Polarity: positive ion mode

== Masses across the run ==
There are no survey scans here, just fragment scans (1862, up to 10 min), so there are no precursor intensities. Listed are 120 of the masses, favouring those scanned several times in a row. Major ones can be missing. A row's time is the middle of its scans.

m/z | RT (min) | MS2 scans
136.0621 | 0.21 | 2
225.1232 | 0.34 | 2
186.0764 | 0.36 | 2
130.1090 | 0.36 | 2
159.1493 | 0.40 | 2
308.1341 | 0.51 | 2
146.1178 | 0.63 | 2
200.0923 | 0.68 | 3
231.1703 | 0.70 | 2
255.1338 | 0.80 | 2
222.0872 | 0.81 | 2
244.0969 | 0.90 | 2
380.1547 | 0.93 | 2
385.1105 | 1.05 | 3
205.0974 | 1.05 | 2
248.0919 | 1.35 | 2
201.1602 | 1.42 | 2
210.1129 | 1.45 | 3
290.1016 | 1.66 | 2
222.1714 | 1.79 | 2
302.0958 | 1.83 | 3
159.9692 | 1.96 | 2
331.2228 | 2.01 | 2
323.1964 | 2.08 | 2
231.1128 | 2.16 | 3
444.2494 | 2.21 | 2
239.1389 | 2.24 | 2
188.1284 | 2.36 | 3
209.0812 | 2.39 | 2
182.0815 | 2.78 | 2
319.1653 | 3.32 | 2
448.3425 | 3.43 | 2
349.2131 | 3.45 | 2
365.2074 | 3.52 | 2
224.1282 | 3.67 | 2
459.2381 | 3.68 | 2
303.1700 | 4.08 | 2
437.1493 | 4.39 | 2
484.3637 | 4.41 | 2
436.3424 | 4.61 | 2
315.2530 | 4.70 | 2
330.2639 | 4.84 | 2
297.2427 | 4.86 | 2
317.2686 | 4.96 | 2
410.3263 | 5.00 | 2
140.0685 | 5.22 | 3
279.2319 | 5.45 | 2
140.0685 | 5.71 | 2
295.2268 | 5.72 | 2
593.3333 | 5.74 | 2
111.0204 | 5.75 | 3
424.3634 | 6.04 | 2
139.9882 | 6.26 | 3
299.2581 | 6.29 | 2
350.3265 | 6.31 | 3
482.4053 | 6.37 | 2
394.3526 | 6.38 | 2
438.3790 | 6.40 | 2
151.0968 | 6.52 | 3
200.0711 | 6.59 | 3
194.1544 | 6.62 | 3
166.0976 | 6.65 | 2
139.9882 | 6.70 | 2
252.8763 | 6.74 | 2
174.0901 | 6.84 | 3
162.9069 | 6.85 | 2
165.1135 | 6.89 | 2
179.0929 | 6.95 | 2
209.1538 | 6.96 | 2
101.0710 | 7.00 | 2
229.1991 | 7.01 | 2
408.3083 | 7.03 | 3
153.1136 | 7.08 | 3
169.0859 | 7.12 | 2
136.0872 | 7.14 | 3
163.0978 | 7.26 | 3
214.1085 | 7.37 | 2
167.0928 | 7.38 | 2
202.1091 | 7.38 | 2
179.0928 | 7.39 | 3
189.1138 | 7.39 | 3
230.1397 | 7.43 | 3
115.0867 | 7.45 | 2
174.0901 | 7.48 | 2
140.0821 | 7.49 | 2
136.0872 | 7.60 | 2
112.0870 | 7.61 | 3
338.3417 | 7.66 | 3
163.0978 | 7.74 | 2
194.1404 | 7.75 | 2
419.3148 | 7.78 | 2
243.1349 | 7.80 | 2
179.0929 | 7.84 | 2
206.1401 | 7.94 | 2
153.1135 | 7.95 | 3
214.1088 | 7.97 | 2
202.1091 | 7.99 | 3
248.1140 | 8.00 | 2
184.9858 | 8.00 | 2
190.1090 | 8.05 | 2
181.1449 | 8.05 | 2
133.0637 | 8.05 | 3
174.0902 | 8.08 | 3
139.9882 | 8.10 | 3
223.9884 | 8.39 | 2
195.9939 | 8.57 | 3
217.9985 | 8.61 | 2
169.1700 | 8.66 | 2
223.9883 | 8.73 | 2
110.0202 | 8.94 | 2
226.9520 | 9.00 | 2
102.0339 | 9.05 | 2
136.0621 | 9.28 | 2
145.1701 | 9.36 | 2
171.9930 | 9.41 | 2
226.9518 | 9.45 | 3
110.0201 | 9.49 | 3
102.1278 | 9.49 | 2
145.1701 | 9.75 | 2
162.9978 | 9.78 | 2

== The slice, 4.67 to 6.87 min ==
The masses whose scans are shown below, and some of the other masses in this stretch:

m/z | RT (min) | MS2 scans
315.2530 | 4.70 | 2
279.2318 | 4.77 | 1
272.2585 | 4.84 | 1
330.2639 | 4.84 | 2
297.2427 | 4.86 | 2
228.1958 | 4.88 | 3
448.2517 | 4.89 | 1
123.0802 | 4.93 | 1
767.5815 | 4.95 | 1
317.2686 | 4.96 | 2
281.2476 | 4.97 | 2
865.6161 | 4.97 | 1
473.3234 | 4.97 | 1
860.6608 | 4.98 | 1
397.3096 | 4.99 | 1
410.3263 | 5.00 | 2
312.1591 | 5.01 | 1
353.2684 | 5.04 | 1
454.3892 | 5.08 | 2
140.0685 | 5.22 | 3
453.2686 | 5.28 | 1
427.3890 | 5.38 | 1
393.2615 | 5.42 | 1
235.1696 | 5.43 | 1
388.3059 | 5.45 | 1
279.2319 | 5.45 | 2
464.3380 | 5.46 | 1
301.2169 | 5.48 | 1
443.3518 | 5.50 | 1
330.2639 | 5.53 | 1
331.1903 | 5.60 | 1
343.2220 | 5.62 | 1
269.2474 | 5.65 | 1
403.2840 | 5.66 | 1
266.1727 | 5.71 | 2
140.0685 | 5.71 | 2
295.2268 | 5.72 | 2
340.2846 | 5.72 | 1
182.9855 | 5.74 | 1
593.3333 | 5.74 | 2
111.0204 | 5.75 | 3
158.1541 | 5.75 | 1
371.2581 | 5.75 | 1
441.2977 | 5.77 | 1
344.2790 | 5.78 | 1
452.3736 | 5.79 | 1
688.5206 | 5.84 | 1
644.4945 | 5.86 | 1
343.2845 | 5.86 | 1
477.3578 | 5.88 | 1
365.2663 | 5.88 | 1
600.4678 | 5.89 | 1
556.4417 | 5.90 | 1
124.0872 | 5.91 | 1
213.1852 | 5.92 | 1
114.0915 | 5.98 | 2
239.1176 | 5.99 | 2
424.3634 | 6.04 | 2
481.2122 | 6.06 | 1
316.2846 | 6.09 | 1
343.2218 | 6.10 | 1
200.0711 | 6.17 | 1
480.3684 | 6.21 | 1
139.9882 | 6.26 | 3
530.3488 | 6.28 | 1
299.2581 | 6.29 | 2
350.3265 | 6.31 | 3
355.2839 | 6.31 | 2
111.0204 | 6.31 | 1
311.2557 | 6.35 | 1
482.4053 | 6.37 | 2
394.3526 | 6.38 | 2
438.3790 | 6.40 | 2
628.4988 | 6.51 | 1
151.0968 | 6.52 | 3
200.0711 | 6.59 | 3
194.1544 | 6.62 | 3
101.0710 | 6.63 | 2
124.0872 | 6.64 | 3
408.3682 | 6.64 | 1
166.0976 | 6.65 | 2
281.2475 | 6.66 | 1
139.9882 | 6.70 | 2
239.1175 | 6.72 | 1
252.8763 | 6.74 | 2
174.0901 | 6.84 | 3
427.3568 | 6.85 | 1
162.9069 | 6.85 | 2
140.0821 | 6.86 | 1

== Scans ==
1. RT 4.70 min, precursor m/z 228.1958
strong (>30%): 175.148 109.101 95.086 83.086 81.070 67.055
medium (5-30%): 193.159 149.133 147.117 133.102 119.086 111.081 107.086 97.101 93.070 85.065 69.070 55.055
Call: Composition C13H26NO2+; not identified further. (p = 1.00). Class: Fatty Acyls.
Peak formulas, by exact mass:
  55.055 = C4H7+ (C9H19NO2 lost)
  67.055 = C5H7+ (C8H19NO2 lost)
  69.070 = C5H9+ (C8H17NO2 lost)
  81.070 = C6H9+ (C7H17NO2 lost)
  83.086 = C6H11+ (C7H15NO2 lost)
  85.065 = C5H9O+ (C8H17NO lost)
  93.070 = C7H9+
  95.086 = C7H11+ (C6H15NO2 lost)
  97.101 = C7H13+ (C6H13NO2 lost)
  107.086 = C8H11+
  109.101 = C8H13+ (C5H13NO2 lost)
  111.081 = C7H11O+ (C6H15NO lost)
  119.086 = C9H11+
  133.102 = C10H13+
  147.117 = C11H15+
  149.133 = C11H17+
  175.148 = C13H19+ (2 H2O + NH3 lost)
  193.159 = C13H21O+ (H2O + NH3 lost)

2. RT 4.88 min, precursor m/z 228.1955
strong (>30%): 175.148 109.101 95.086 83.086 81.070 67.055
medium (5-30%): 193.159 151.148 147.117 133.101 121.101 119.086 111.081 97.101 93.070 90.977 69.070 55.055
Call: Composition C13H26NO2+; not identified further. (p = 1.00). Class: Fatty Acyls.
Peak formulas, by exact mass:
  55.055 = C4H7+ (C9H19NO2 lost)
  67.055 = C5H7+ (C8H19NO2 lost)
  69.070 = C5H9+ (C8H17NO2 lost)
  81.070 = C6H9+ (C7H17NO2 lost)
  83.086 = C6H11+ (C7H15NO2 lost)
  93.070 = C7H9+
  95.086 = C7H11+ (C6H15NO2 lost)
  97.101 = C7H13+ (C6H13NO2 lost)
  109.101 = C8H13+ (C5H13NO2 lost)
  111.081 = C7H11O+ (C6H15NO lost)
  119.086 = C9H11+
  121.101 = C9H13+
  133.101 = C10H13+
  147.117 = C11H15+
  151.148 = C11H19+ (C2H7NO2 lost)
  175.148 = C13H19+ (2 H2O + NH3 lost)
  193.159 = C13H21O+ (H2O + NH3 lost)

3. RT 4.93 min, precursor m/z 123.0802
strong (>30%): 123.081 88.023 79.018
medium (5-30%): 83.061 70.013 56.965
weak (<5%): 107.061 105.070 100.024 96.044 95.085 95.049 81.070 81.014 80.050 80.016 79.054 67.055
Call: C8H11O+; most likely C8H10O as [M+H]+. No structure assigned. (p = 0.99).
Peak formulas, by exact mass:
  67.055 = C5H7+ (C3H4O lost)
  79.018 = C5H3O+ (C3H8 lost)
  81.070 = C6H9+ (C2H2O lost)
  123.081 = C8H11O+ (precursor)

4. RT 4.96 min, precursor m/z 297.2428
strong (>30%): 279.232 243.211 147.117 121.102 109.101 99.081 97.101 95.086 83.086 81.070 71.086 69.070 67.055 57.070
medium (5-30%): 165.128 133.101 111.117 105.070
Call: Composition C18H33O3+; not identified further. (p = 1.00).
Peak formulas, by exact mass:
  57.070 = C4H9+
  67.055 = C5H7+
  69.070 = C5H9+
  71.086 = C5H11+
  81.070 = C6H9+
  83.086 = C6H11+
  95.086 = C7H11+
  97.101 = C7H13+
  99.081 = C6H11O+ (C12H22O2 lost)
  105.070 = C8H9+
  109.101 = C8H13+ (C10H20O3 lost)
  111.117 = C8H15+ (C10H18O3 lost)
  121.102 = C9H13+ (C9H20O3 lost)
  133.101 = C10H13+
  147.117 = C11H15+
  165.128 = C11H17O+ (C7H16O2 lost)
  243.211 = C18H27+ (3 H2O lost)
  279.232 = C18H31O2+ (H2O lost)

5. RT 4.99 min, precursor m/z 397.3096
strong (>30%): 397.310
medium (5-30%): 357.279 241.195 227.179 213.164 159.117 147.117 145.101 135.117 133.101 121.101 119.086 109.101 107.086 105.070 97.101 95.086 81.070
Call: Composition C27H41O2+; not identified further. (p = 1.00). Class: Steroids and steroid derivatives.
Peak formulas, by exact mass:
  81.070 = C6H9+
  95.086 = C7H11+
  97.101 = C7H13+
  105.070 = C8H9+
  107.086 = C8H11+
  109.101 = C8H13+
  119.086 = C9H11+
  121.101 = C9H13+
  133.101 = C10H13+
  135.117 = C10H15+
  145.101 = C11H13+
  147.117 = C11H15+
  159.117 = C12H15+
  213.164 = C16H21+ (C11H20O2 lost)
  227.179 = C17H23+ (C10H18O2 lost)
  241.195 = C18H25+ (C9H16O2 lost)
  357.279 = C24H37O2+ (C3H4 lost)
  397.310 = C27H41O2+ (precursor)

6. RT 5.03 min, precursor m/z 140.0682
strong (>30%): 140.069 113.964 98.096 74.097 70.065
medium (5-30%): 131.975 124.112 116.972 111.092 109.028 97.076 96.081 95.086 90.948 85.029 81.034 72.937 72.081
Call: Fragments with one fitting formula: 72.081 C4H10N+, 70.065 C4H8N+. Commonly read as 70.065 (proline immonium), though other structures fit.

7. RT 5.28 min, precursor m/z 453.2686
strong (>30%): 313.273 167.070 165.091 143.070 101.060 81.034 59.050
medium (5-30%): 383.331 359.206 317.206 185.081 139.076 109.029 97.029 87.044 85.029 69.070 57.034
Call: Fragments with one fitting formula: 167.070 C9H11O3+, 143.070 C7H11O3+, 139.076 C8H11O2+, 109.029 C6H5O2+, 101.060 C5H9O2+, 97.029 C5H5O2+, 87.044 C4H7O2+, 85.029 C4H5O2+, 81.034 C5H5O+, 69.070 C5H9+, 59.050 C3H7O+, 57.034 C3H5O+.

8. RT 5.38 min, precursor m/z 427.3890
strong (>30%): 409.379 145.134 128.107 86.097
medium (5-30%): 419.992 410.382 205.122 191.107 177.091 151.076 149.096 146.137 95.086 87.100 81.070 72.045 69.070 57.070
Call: C25H51N2O3+; most likely C25H50N2O3 as [M+H]+. No structure assigned. (p = 0.95).
Peak formulas, by exact mass:
  57.070 = C4H9+
  69.070 = C5H9+
  72.045 = C3H6NO+
  81.070 = C6H9+
  86.097 = C5H12N+
  95.086 = C7H11+
  128.107 = C7H14NO+
  145.134 = C7H17N2O+
  149.096 = C10H13O+
  151.076 = C9H11O2+
  177.091 = C11H13O2+
  191.107 = C12H15O2+
  205.122 = C13H17O2+
  409.379 = C25H49N2O2+ (H2O lost)
Possible structures for C25H50N2O3 [M+H]+ (probability):
  CCCCCCC(O)CCCCCCCCCCC(=O)NCCCCCNC(C)=O (in silico) (0.13)
  other (0.87)

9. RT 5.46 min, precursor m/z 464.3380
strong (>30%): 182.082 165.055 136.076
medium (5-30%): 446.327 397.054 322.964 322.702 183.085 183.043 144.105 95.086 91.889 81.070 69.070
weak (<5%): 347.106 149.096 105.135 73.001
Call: C27H46NO5+; most likely C27H45NO5 as [M+H]+. No structure assigned. (p = 0.97). Class: Carboxylic acids and derivatives.
Peak formulas, by exact mass:
  69.070 = C5H9+
  81.070 = C6H9+
  95.086 = C7H11+
  136.076 = C8H10NO+
  149.096 = C10H13O+
  165.055 = C9H9O3+
  182.082 = C9H12NO3+
  446.327 = C27H44NO4+ (H2O lost)

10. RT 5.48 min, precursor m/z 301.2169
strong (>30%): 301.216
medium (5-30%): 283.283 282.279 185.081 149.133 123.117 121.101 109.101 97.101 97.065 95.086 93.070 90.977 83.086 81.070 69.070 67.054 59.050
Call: Best ion formula, uncertain: C20H29O2+. (p = 0.66).
Peak formulas, by exact mass:
  59.050 = C3H7O+
  67.054 = C5H7+
  69.070 = C5H9+
  81.070 = C6H9+
  83.086 = C6H11+
  93.070 = C7H9+
  95.086 = C7H11+
  97.065 = C6H9O+
  97.101 = C7H13+
  109.101 = C8H13+ (C12H16O2 lost)
  121.101 = C9H13+ (C11H16O2 lost)
  123.117 = C9H15+ (C11H14O2 lost)
  149.133 = C11H17+ (C9H12O2 lost)
  301.216 = C20H29O2+ (precursor)

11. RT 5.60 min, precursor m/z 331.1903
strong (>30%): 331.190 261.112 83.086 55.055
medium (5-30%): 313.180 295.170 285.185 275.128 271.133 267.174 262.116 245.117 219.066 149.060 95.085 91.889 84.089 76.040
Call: C20H27O4+; most likely C20H26O4 as [M+H]+. No structure assigned. (p = 0.74).
Peak formulas, by exact mass:
  55.055 = C4H7+
  83.086 = C6H11+
  95.085 = C7H11+
  149.060 = C9H9O2+ (C11H18O2 lost)
  219.066 = C12H11O4+ (C8H16 lost)
  245.117 = C15H17O3+ (C5H10O lost)
  261.112 = C15H17O4+ (C5H10 lost)
  267.174 = C19H23O+ (CH2O2 + H2O lost)
  271.133 = C17H19O3+ (C3H8O lost)
  275.128 = C16H19O4+ (C4H8 lost)
  285.185 = C19H25O2+ (CH2O2 lost)
  295.170 = C20H23O2+ (2 H2O lost)
  313.180 = C20H25O3+ (H2O lost)
  331.190 = C20H27O4+ (precursor)
Possible structures for C20H26O4 [M+H]+ (probability):
  14-deoxycoleon U, CC(C)c1cc2c(c(O)c1O)C1(C)CCCC(C)(C)C1=C(O)C2=O (0.21)
  CC(C)c1c(O)c(O)cc2c1C1(C)CCCC(C)(C)C1=C(O)C2=O (0.08)
  other (0.71)

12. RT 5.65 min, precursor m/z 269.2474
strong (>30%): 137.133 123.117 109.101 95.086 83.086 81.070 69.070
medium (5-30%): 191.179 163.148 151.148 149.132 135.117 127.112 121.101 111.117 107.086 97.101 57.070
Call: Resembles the [M+H]+ spectrum of FA 18:1 (m/z 283.2632); the precursor differs by -CH2. That gives C17H32O2 ([M+H]+). Likely change: one CH2 fewer (demethylated form or lower homolog). Treat the relationship as a lead only.
Peak formulas, by exact mass:
  57.070 = C4H9+
  69.070 = C5H9+
  81.070 = C6H9+ (C11H24O2 lost)
  83.086 = C6H11+ (C11H22O2 lost)
  95.086 = C7H11+ (C10H22O2 lost)
  97.101 = C7H13+ (C10H20O2 lost)
  107.086 = C8H11+
  109.101 = C8H13+ (C9H20O2 lost)
  111.117 = C8H15+ (C9H18O2 lost)
  121.101 = C9H13+
  123.117 = C9H15+ (C8H18O2 lost)
  127.112 = C8H15O+ (C9H18O lost)
  135.117 = C10H15+
  137.133 = C10H17+ (C7H16O2 lost)
  151.148 = C11H19+ (C6H14O2 lost)
  191.179 = C14H23+

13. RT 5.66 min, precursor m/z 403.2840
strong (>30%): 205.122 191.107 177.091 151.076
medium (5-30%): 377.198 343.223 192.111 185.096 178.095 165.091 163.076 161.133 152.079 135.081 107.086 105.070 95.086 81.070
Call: Composition C25H39O4+; not identified further. (p = 0.99).
Peak formulas, by exact mass:
  81.070 = C6H9+
  95.086 = C7H11+
  105.070 = C8H9+
  107.086 = C8H11+
  135.081 = C9H11O+
  151.076 = C9H11O2+
  161.133 = C12H17+
  163.076 = C10H11O2+
  165.091 = C10H13O2+
  177.091 = C11H13O2+
  185.096 = C13H13O+
  191.107 = C12H15O2+
  205.122 = C13H17O2+ (C12H22O2 lost)

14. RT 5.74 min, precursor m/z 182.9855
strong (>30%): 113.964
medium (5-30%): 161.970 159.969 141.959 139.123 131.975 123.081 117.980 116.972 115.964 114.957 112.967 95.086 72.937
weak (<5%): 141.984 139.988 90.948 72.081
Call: Likely inorganic or metal-containing ion. (p = 0.80)

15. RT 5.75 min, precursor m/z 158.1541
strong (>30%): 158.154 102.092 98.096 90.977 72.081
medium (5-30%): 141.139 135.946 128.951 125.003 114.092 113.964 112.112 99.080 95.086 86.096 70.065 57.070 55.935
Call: C9H20NO+; most likely C9H19NO as [M+H]+. No structure assigned. (p = 0.85).
Peak formulas, by exact mass:
  57.070 = C4H9+ (C5H11NO lost)
  70.065 = C4H8N+ (C5H12O lost)
  72.081 = C4H10N+ (C5H10O lost)
  86.096 = C5H12N+ (C4H8O lost)
  95.086 = C7H11+
  98.096 = C6H12N+ (C3H8O lost)
  99.080 = C6H11O+ (C3H9N lost)
  102.092 = C5H12NO+ (C4H8 lost)
  112.112 = C7H14N+ (C2H6O lost)
  114.092 = C6H12NO+ (C3H8 lost)
  158.154 = C9H20NO+ (precursor)
Possible structures for C9H19NO [M+H]+ (probability):
  N-(2-methylpropyl)pentanamide, CCCCC(=O)NCC(C)C (0.11)
  3-methyl-N-(2-methylpropyl)butanamide, CC(C)CNC(=O)CC(C)C (0.08)
  N,N-dibutylformamide, CCCCN(C=O)CCCC (0.04)
  other (0.77)

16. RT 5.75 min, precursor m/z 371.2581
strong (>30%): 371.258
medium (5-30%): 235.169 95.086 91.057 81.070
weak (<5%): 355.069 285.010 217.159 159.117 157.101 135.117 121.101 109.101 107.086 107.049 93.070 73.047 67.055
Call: C24H35O3+; most likely C24H34O3 as [M+H]+. No structure assigned. (p = 0.74).
Peak formulas, by exact mass:
  67.055 = C5H7+
  81.070 = C6H9+
  93.070 = C7H9+
  95.086 = C7H11+
  107.049 = C7H7O+
  107.086 = C8H11+
  109.101 = C8H13+
  121.101 = C9H13+
  135.117 = C10H15+
  157.101 = C12H13+
  159.117 = C12H15+
  217.159 = C15H21O+ (C9H14O2 lost)
  235.169 = C15H23O2+ (C9H12O lost)
  371.258 = C24H35O3+ (precursor)
Possible structures for C24H34O3 [M+H]+ (probability):
  CC(CCC(=O)O)C1CCC2C3C(=O)C=C4C=CCCC4(C)C3CCC12C (in silico) (0.11)
  CC12CCC(O)CC1=CC(=O)C1C2CCC2(C)C1CC(O)C2C1=CCCC1 (0.10)
  CC(CCC(=O)O)C1CCC2C3=CC=C4CC(=O)CCC4(C)C3CCC21C (0.06)
  other (0.73)

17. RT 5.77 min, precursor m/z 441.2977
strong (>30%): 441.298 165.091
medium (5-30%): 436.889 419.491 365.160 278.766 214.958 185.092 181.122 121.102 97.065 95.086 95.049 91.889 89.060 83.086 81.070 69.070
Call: Composition C26H42NaO4+; not identified further. This ion alone may not settle the call. (p = 0.94).
Peak formulas, by exact mass:
  69.070 = C5H9+
  81.070 = C6H9+
  83.086 = C6H11+
  95.049 = C6H7O+
  95.086 = C7H11+
  97.065 = C6H9O+
  121.102 = C9H13+
  165.091 = C10H13O2+
  181.122 = C11H17O2+
  441.298 = C26H42NaO4+ (precursor)

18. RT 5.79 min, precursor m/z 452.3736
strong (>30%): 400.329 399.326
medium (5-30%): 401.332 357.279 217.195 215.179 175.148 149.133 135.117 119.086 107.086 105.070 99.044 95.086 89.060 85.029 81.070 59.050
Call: C27H50NO4+; most likely C27H46O4 as [M+NH4]+. No structure assigned. (p = 0.80). Class: Steroids and steroid derivatives.
Peak formulas, by exact mass:
  59.050 = C3H7O+
  81.070 = C6H9+
  85.029 = C4H5O2+
  95.086 = C7H11+
  99.044 = C5H7O2+
  105.070 = C8H9+
  107.086 = C8H11+
  119.086 = C9H11+
  135.117 = C10H15+
  149.133 = C11H17+
  175.148 = C13H19+
  215.179 = C16H23+
  217.195 = C16H25+
  357.279 = C24H37O2+
  399.326 = C27H43O2+ (2 H2O + NH3 lost)
Possible structures for C27H46O4 [M+NH4]+ (probability):
  3beta,7beta-Dihydroxy-5beta-cholestan-26-oic acid, CC(CCCC(C)C1CCC2C3C(O)CC4CC(O)CCC4(C)C3CCC12C)C(=O)O (0.08)
  CC(CCC(=O)C(C)(C)O)C1CCC2C3CC(O)C4CC(O)CCC4(C)C3CCC12C (0.07)
  CC(C)OC1CCC2(C)C(C1)CC(O)C1C2CCC2(C)C(C(C)CCC(=O)O)CCC12 (0.06)
  CC(C)OC1CC2CC(O)CCC2(C)C2CCC3(C)C(C(C)CCC(=O)O)CCC3C12 (0.04)
  CC(CCCCCC(=O)O)C1CCC2C3C(O)CC4CC(O)CCC4(C)C3CCC12C (in silico) (0.04)
  other (0.71)

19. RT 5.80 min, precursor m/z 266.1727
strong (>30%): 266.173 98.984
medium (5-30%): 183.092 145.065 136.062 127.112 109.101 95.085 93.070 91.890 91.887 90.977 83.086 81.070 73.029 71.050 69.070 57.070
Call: C13H25NNaO3+; most likely C13H25NO3 as [M+Na]+. No structure assigned. (p = 0.90). Class: Fatty Acyls. This ion alone may not settle the call.
Peak formulas, by exact mass:
  57.070 = C4H9+
  69.070 = C5H9+ (C8H16NNaO3 lost)
  71.050 = C4H7O+ (C9H18NNaO2 lost)
  73.029 = C3H5O2+ (C10H20NNaO lost)
  81.070 = C6H9+ (C7H16NNaO3 lost)
  83.086 = C6H11+ (C7H14NNaO3 lost)
  93.070 = C7H9+
  95.085 = C7H11+ (C6H14NNaO3 lost)
  109.101 = C8H13+ (C5H12NNaO3 lost)
  127.112 = C8H15O+ (C5H10NNaO2 lost)
  266.173 = C13H25NNaO3+ (precursor)

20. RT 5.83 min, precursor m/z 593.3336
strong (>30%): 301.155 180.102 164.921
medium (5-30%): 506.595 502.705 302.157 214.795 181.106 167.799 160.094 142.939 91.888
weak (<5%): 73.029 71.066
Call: Best ion formula, uncertain: C33H45N4O6+. This ion alone may not settle the call. (p = 0.70).
Peak formulas, by exact mass:
  73.029 = C3H5O2+
  180.102 = C10H14NO2+
  301.155 = C17H21N2O3+

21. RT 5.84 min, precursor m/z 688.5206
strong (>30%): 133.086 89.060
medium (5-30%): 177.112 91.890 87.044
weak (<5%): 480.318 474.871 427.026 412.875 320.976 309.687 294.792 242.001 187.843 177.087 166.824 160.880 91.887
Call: C34H74NO12+; most likely C34H70O12 as [M+NH4]+. No structure assigned. (p = 0.84). Class: Organooxygen compounds.
Peak formulas, by exact mass:
  87.044 = C4H7O2+
  89.060 = C4H9O2+
  133.086 = C6H13O3+
  177.112 = C8H17O4+
Possible structures for C34H70O12 [M+NH4]+ (probability):
  CCCCCCCCCCCCOCCOCCOCCOCCOCCOCCOCCOCCOCCOCCOCCO (0.36)
  CCCCCCCCCCC(C)OCCOCCOCCOCCOCCOCCOCCOCCOCCOCCOCCO (in silico) (0.04)
  other (0.60)

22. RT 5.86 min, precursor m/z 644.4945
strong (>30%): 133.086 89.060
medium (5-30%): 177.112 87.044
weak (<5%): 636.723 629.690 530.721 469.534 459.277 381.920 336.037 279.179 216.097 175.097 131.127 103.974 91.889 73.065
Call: C32H70NO11+; most likely C32H66O11 as [M+NH4]+. No structure assigned. (p = 0.87). Class: Organooxygen compounds.
Peak formulas, by exact mass:
  87.044 = C4H7O2+
  89.060 = C4H9O2+
  133.086 = C6H13O3+
  177.112 = C8H17O4+
Possible structures for C32H66O11 [M+NH4]+ (probability):
  CCCCCCCCCCCCOCCOCCOCCOCCOCCOCCOCCOCCOCCOCCO (0.37)
  CC(C)CC(C)CC(CC(C)C)OCCOCCOCCOCCOCCOCCOCCOCCOCCOCCO (0.06)
  CCCCCCCCCCC(C)OCCOCCOCCOCCOCCOCCOCCOCCOCCOCCO (in silico) (0.04)
  other (0.53)

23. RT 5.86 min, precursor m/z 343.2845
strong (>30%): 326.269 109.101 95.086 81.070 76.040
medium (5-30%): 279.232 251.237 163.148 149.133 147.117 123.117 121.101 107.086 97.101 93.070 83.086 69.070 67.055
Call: Best ion formula, uncertain: C20H39O4+. (p = 0.53).
Peak formulas, by exact mass:
  67.055 = C5H7+
  69.070 = C5H9+
  81.070 = C6H9+
  83.086 = C6H11+
  93.070 = C7H9+
  95.086 = C7H11+
  97.101 = C7H13+
  107.086 = C8H11+
  109.101 = C8H13+
  121.101 = C9H13+
  123.117 = C9H15+
  147.117 = C11H15+
  149.133 = C11H17+
  163.148 = C12H19+
  251.237 = C17H31O+ (C3H8O3 lost)
  279.232 = C18H31O2+

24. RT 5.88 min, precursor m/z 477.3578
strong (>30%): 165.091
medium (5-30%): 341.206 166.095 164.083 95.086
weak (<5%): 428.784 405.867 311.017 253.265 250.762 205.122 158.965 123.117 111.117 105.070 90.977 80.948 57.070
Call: C29H49O5+; most likely C29H48O5 as [M+H]+. No structure assigned. (p = 0.92).
Peak formulas, by exact mass:
  57.070 = C4H9+
  95.086 = C7H11+
  123.117 = C9H15+
  165.091 = C10H13O2+
Possible structures for C29H48O5 [M+H]+ (probability):
  Cc1c(C)c2c(c(C)c1O)CCC(C)(CCCC(C)CCCC(C)(O)CCCC(C)C(=O)O)O2 (in silico) (0.15)
  CC1=C(C)C(=O)C(CCC(C)(O)CCCC(C)CCCC(C)CCCC(C)C(=O)O)=C(C)C1=O (0.07)
  other (0.78)

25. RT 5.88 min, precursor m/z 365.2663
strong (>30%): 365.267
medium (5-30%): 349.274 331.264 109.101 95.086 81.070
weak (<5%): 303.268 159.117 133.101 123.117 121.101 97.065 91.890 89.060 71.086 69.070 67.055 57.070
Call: Best ion formula, uncertain: C20H38NaO4+. This scan alone may not settle the call. (p = 0.72).
Peak formulas, by exact mass:
  57.070 = C4H9+
  67.055 = C5H7+
  69.070 = C5H9+
  71.086 = C5H11+
  81.070 = C6H9+
  95.086 = C7H11+
  97.065 = C6H9O+
  109.101 = C8H13+
  121.101 = C9H13+
  123.117 = C9H15+
  133.101 = C10H13+
  159.117 = C12H15+
  365.267 = C20H38NaO4+ (precursor)

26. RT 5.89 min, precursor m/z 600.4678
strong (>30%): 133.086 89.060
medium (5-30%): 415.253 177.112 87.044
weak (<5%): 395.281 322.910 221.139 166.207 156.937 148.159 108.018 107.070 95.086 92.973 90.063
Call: Likely Polidocanol, CCCCCCCCCCCCOCCOCCOCCOCCOCCOCCOCCOCCOCCO or a close isomer (C30H62O10, [M+NH4]+). (p = 0.85). Class: Organooxygen compounds.
Peak formulas, by exact mass:
  87.044 = C4H7O2+
  89.060 = C4H9O2+
  133.086 = C6H13O3+
  177.112 = C8H17O4+
  415.253 = C18H39O10+ (C12H27N lost)

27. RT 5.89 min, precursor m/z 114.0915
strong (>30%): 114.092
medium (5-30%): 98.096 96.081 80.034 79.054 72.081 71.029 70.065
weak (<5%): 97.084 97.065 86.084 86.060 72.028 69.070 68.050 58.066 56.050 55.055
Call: C6H12NO+; most likely C6H11NO as [M+H]+. No structure assigned. (p = 0.73).
Peak formulas, by exact mass:
  55.055 = C4H7+ (C2H5NO lost)
  56.050 = C3H6N+ (C3H6O lost)
  58.066 = C3H8N+ (C3H4O lost)
  68.050 = C4H6N+ (C2H6O lost)
  69.070 = C5H9+ (CH3NO lost)
  70.065 = C4H8N+ (C2H4O lost)
  72.081 = C4H10N+ (C2H2O lost)
  79.054 = C6H7+ (H2O + NH3 lost)
  86.060 = C4H8NO+ (C2H4 lost)
  96.081 = C6H10N+ (H2O lost)
  97.065 = C6H9O+ (NH3 lost)
  114.092 = C6H12NO+ (precursor)

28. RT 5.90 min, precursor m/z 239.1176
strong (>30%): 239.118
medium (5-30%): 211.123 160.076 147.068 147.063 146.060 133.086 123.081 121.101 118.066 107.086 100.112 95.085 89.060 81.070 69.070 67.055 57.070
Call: Best ion formula, uncertain: C15H15N2O+. This scan alone may not settle the call. (p = 0.75).
Peak formulas, by exact mass:
  57.070 = C4H9+ (C11H6N2O lost)
  67.055 = C5H7+ (C10H8N2O lost)
  69.070 = C5H9+ (C10H6N2O lost)
  81.070 = C6H9+ (C9H6N2O lost)
  95.085 = C7H11+ (C8H4N2O lost)
  107.086 = C8H11+ (C7H4N2O lost)
  118.066 = C8H8N+ (C7H7NO lost)
  123.081 = C8H11O+ (C7H4N2 lost)
  146.060 = C9H8NO+ (C6H7N lost)
  147.068 = C9H9NO+•
  160.076 = C10H10NO+ (C5H5N lost)
  211.123 = C14H15N2+ (CO lost)
  239.118 = C15H15N2O+ (precursor)

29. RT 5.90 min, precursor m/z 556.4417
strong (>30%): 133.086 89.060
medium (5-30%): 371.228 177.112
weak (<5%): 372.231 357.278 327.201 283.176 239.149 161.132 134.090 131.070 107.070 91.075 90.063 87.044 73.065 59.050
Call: Likely Octaethylene glycol monododecyl ether, CCCCCCCCCCCCOCCOCCOCCOCCOCCOCCOCCOCCO or a close isomer (C28H58O9, [M+NH4]+). (p = 0.74).
Peak formulas, by exact mass:
  89.060 = C4H9O2+
  133.086 = C6H13O3+
  177.112 = C8H17O4+
  371.228 = C16H35O9+ (C12H27N lost)

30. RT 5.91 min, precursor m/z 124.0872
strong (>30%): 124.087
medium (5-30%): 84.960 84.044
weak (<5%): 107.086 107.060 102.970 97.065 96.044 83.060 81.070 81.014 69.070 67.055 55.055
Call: Best ion formula, uncertain: C6H10N3+.

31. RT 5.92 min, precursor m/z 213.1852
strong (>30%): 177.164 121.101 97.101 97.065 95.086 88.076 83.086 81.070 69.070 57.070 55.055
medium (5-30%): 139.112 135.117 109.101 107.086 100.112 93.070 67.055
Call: Precursor loses 2 H2O to 177.164. Fragments with one fitting formula: 139.112 C9H15O+, 109.101 C8H13+, 97.101 C7H13+, 97.065 C6H9O+, 95.086 C7H11+, 83.086 C6H11+, 81.070 C6H9+, 69.070 C5H9+, 67.055 C5H7+, 57.070 C4H9+, 55.055 C4H7+.

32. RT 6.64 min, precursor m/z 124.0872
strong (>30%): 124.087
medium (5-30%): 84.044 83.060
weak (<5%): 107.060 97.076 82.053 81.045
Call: Composition C6H10N3+; not identified further. (p = 0.96).
Peak formulas, by exact mass:
  81.045 = C4H5N2+ (C2H5N lost)
  83.060 = C4H7N2+ (C2H3N lost)
  97.076 = C5H9N2+ (HCN lost)
  107.060 = C6H7N2+ (NH3 lost)
  124.087 = C6H10N3+ (precursor)

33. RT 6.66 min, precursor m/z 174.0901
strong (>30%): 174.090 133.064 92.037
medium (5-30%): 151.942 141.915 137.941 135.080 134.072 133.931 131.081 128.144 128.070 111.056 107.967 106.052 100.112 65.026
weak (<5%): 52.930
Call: Fragments with one fitting formula: 134.072 C7H8N3+, 100.112 C6H14N+.

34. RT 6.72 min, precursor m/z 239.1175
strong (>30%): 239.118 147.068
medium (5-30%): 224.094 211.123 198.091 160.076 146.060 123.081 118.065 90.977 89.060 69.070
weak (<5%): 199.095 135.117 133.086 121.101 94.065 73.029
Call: Best ion formula, uncertain: C15H15N2O+. The call may need more than this one scan. (p = 0.82).
Peak formulas, by exact mass:
  69.070 = C5H9+ (C10H6N2O lost)
  94.065 = C6H8N+ (C9H7NO lost)
  118.065 = C8H8N+ (C7H7NO lost)
  123.081 = C8H11O+ (C7H4N2 lost)
  146.060 = C9H8NO+ (C6H7N lost)
  147.068 = C9H9NO+•
  160.076 = C10H10NO+ (C5H5N lost)
  198.091 = C13H12NO+ (C2H3N lost)
  211.123 = C14H15N2+ (CO lost)
  224.094 = C14H12N2O+•
  239.118 = C15H15N2O+ (precursor)

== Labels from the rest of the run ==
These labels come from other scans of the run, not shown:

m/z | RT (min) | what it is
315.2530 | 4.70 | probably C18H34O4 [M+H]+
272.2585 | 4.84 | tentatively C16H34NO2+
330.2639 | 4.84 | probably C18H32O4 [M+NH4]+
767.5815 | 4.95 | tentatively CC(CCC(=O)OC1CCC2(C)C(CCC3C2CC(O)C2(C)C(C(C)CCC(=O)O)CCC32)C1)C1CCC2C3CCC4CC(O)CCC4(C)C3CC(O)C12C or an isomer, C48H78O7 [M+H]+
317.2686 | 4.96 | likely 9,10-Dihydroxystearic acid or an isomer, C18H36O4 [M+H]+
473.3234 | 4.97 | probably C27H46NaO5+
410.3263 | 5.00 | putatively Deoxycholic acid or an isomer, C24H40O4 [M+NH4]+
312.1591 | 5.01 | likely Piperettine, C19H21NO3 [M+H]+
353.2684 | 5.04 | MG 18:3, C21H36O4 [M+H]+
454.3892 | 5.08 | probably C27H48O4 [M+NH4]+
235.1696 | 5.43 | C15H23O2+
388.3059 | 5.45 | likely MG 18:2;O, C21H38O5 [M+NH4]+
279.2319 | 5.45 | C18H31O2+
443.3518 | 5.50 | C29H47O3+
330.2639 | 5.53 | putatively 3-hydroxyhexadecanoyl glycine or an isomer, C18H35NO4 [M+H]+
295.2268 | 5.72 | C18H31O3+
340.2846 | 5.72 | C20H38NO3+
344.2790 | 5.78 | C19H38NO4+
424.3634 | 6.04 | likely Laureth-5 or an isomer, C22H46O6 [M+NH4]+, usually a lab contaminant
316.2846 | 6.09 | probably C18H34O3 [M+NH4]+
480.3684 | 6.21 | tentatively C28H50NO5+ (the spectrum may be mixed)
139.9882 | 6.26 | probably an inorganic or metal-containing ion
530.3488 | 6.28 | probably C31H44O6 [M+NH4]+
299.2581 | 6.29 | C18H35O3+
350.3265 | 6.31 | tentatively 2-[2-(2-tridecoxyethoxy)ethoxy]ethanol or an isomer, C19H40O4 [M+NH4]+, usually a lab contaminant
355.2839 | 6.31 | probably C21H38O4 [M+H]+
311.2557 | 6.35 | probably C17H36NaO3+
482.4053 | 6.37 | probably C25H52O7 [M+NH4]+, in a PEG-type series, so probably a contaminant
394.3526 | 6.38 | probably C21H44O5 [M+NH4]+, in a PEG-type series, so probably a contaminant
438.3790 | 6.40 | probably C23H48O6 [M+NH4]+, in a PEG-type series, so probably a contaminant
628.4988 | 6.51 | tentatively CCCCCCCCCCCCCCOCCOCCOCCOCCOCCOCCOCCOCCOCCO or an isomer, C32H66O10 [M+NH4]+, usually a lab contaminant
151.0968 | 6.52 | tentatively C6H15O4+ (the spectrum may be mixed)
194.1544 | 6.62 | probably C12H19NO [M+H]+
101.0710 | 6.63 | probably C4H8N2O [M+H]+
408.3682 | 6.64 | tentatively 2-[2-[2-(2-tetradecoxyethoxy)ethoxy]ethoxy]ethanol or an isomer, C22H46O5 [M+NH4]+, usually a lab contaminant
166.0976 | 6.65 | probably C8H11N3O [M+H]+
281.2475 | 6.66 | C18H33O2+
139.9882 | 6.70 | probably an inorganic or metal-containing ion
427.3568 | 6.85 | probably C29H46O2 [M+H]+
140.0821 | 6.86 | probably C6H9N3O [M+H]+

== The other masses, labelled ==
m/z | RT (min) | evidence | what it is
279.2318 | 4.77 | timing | probably [M+H-2H2O]+ of the molecule that gives 315.2530 (C18H34O4)
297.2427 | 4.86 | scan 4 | C18H33O3+
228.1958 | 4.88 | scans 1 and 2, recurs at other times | C13H26NO2+ (perhaps background, or a peak's tail)
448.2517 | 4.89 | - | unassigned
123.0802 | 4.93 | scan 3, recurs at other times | probably C8H10O [M+H]+ (perhaps background, or a peak's tail)
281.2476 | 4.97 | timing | probably [M+H-2H2O]+ of the molecule that gives 317.2686 (likely 9,10-Dihydroxystearic acid or an isomer)
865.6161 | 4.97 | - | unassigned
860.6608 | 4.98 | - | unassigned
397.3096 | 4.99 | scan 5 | C27H41O2+
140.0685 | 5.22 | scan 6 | unassigned
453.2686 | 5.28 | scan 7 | unassigned
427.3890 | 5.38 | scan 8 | probably C25H50N2O3 [M+H]+
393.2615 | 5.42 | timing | probably [M+Na]+ of the molecule that gives 388.3059 (likely MG 18:2;O)
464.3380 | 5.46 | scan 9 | probably C27H45NO5 [M+H]+
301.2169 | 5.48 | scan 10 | tentatively C20H29O2+
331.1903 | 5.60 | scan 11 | probably C20H26O4 [M+H]+
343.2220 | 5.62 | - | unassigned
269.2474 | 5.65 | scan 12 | probably C17H32O2 [M+H]+
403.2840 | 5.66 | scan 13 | C25H39O4+
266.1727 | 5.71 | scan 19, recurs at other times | probably C13H25NO3 [M+Na]+ (perhaps background, or a peak's tail)
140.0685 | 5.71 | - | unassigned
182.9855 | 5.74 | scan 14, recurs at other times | probably an inorganic or metal-containing ion (perhaps background, or a peak's tail)
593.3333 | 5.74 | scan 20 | tentatively C33H45N4O6+
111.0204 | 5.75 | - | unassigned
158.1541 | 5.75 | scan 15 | probably C9H19NO [M+H]+
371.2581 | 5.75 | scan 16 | probably C24H34O3 [M+H]+
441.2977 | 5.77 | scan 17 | probably C26H42NaO4+
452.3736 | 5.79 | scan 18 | probably C27H46O4 [M+NH4]+
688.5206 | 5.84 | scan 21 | probably C34H70O12 [M+NH4]+, in a PEG-type series, so probably a contaminant
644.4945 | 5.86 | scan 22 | probably C32H66O11 [M+NH4]+, in a PEG-type series, so probably a contaminant
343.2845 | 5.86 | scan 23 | tentatively C20H39O4+
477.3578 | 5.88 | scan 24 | probably C29H48O5 [M+H]+
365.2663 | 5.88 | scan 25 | tentatively C20H38NaO4+
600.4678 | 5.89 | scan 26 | likely Polidocanol or an isomer, C30H62O10 [M+NH4]+, usually a lab contaminant
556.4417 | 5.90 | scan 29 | likely Octaethylene glycol monododecyl ether or an isomer, C28H58O9 [M+NH4]+, usually a lab contaminant
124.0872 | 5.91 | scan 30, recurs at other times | tentatively C6H10N3+ (perhaps background, or a peak's tail)
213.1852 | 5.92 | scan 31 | unassigned
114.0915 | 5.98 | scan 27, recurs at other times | probably C6H11NO [M+H]+ (perhaps background, or a peak's tail)
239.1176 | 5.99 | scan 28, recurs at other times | tentatively C15H15N2O+ (perhaps background, or a peak's tail)
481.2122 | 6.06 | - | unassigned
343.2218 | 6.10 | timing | probably [M+2Na-H]+ of the molecule that gives 316.2846 (C18H34O3)
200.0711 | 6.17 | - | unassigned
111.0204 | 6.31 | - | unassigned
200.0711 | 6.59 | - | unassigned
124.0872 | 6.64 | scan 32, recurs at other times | C6H10N3+ (perhaps background, or a peak's tail)
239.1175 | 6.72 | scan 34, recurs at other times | tentatively C15H15N2O+ (perhaps background, or a peak's tail)
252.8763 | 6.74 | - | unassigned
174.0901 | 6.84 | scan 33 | unassigned
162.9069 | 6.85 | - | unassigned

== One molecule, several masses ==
- At 4.70 min, 2 masses probably come from one molecule, C18H34O4: 315.2530 [M+H]+ and 279.2318 [M+H-2H2O]+.
- At 4.96 min, 2 masses probably come from one molecule, likely 9,10-Dihydroxystearic acid or an isomer (C18H36O4): 317.2686 [M+H]+ and 281.2476 [M+H-2H2O]+.
- At 5.45 min, 2 masses probably come from one molecule, likely MG 18:2;O (C21H38O5): 388.3059 [M+NH4]+ and 393.2615 [M+Na]+.
- At 6.09 min, 2 masses probably come from one molecule, C18H34O3: 316.2846 [M+NH4]+ and 343.2218 [M+2Na-H]+.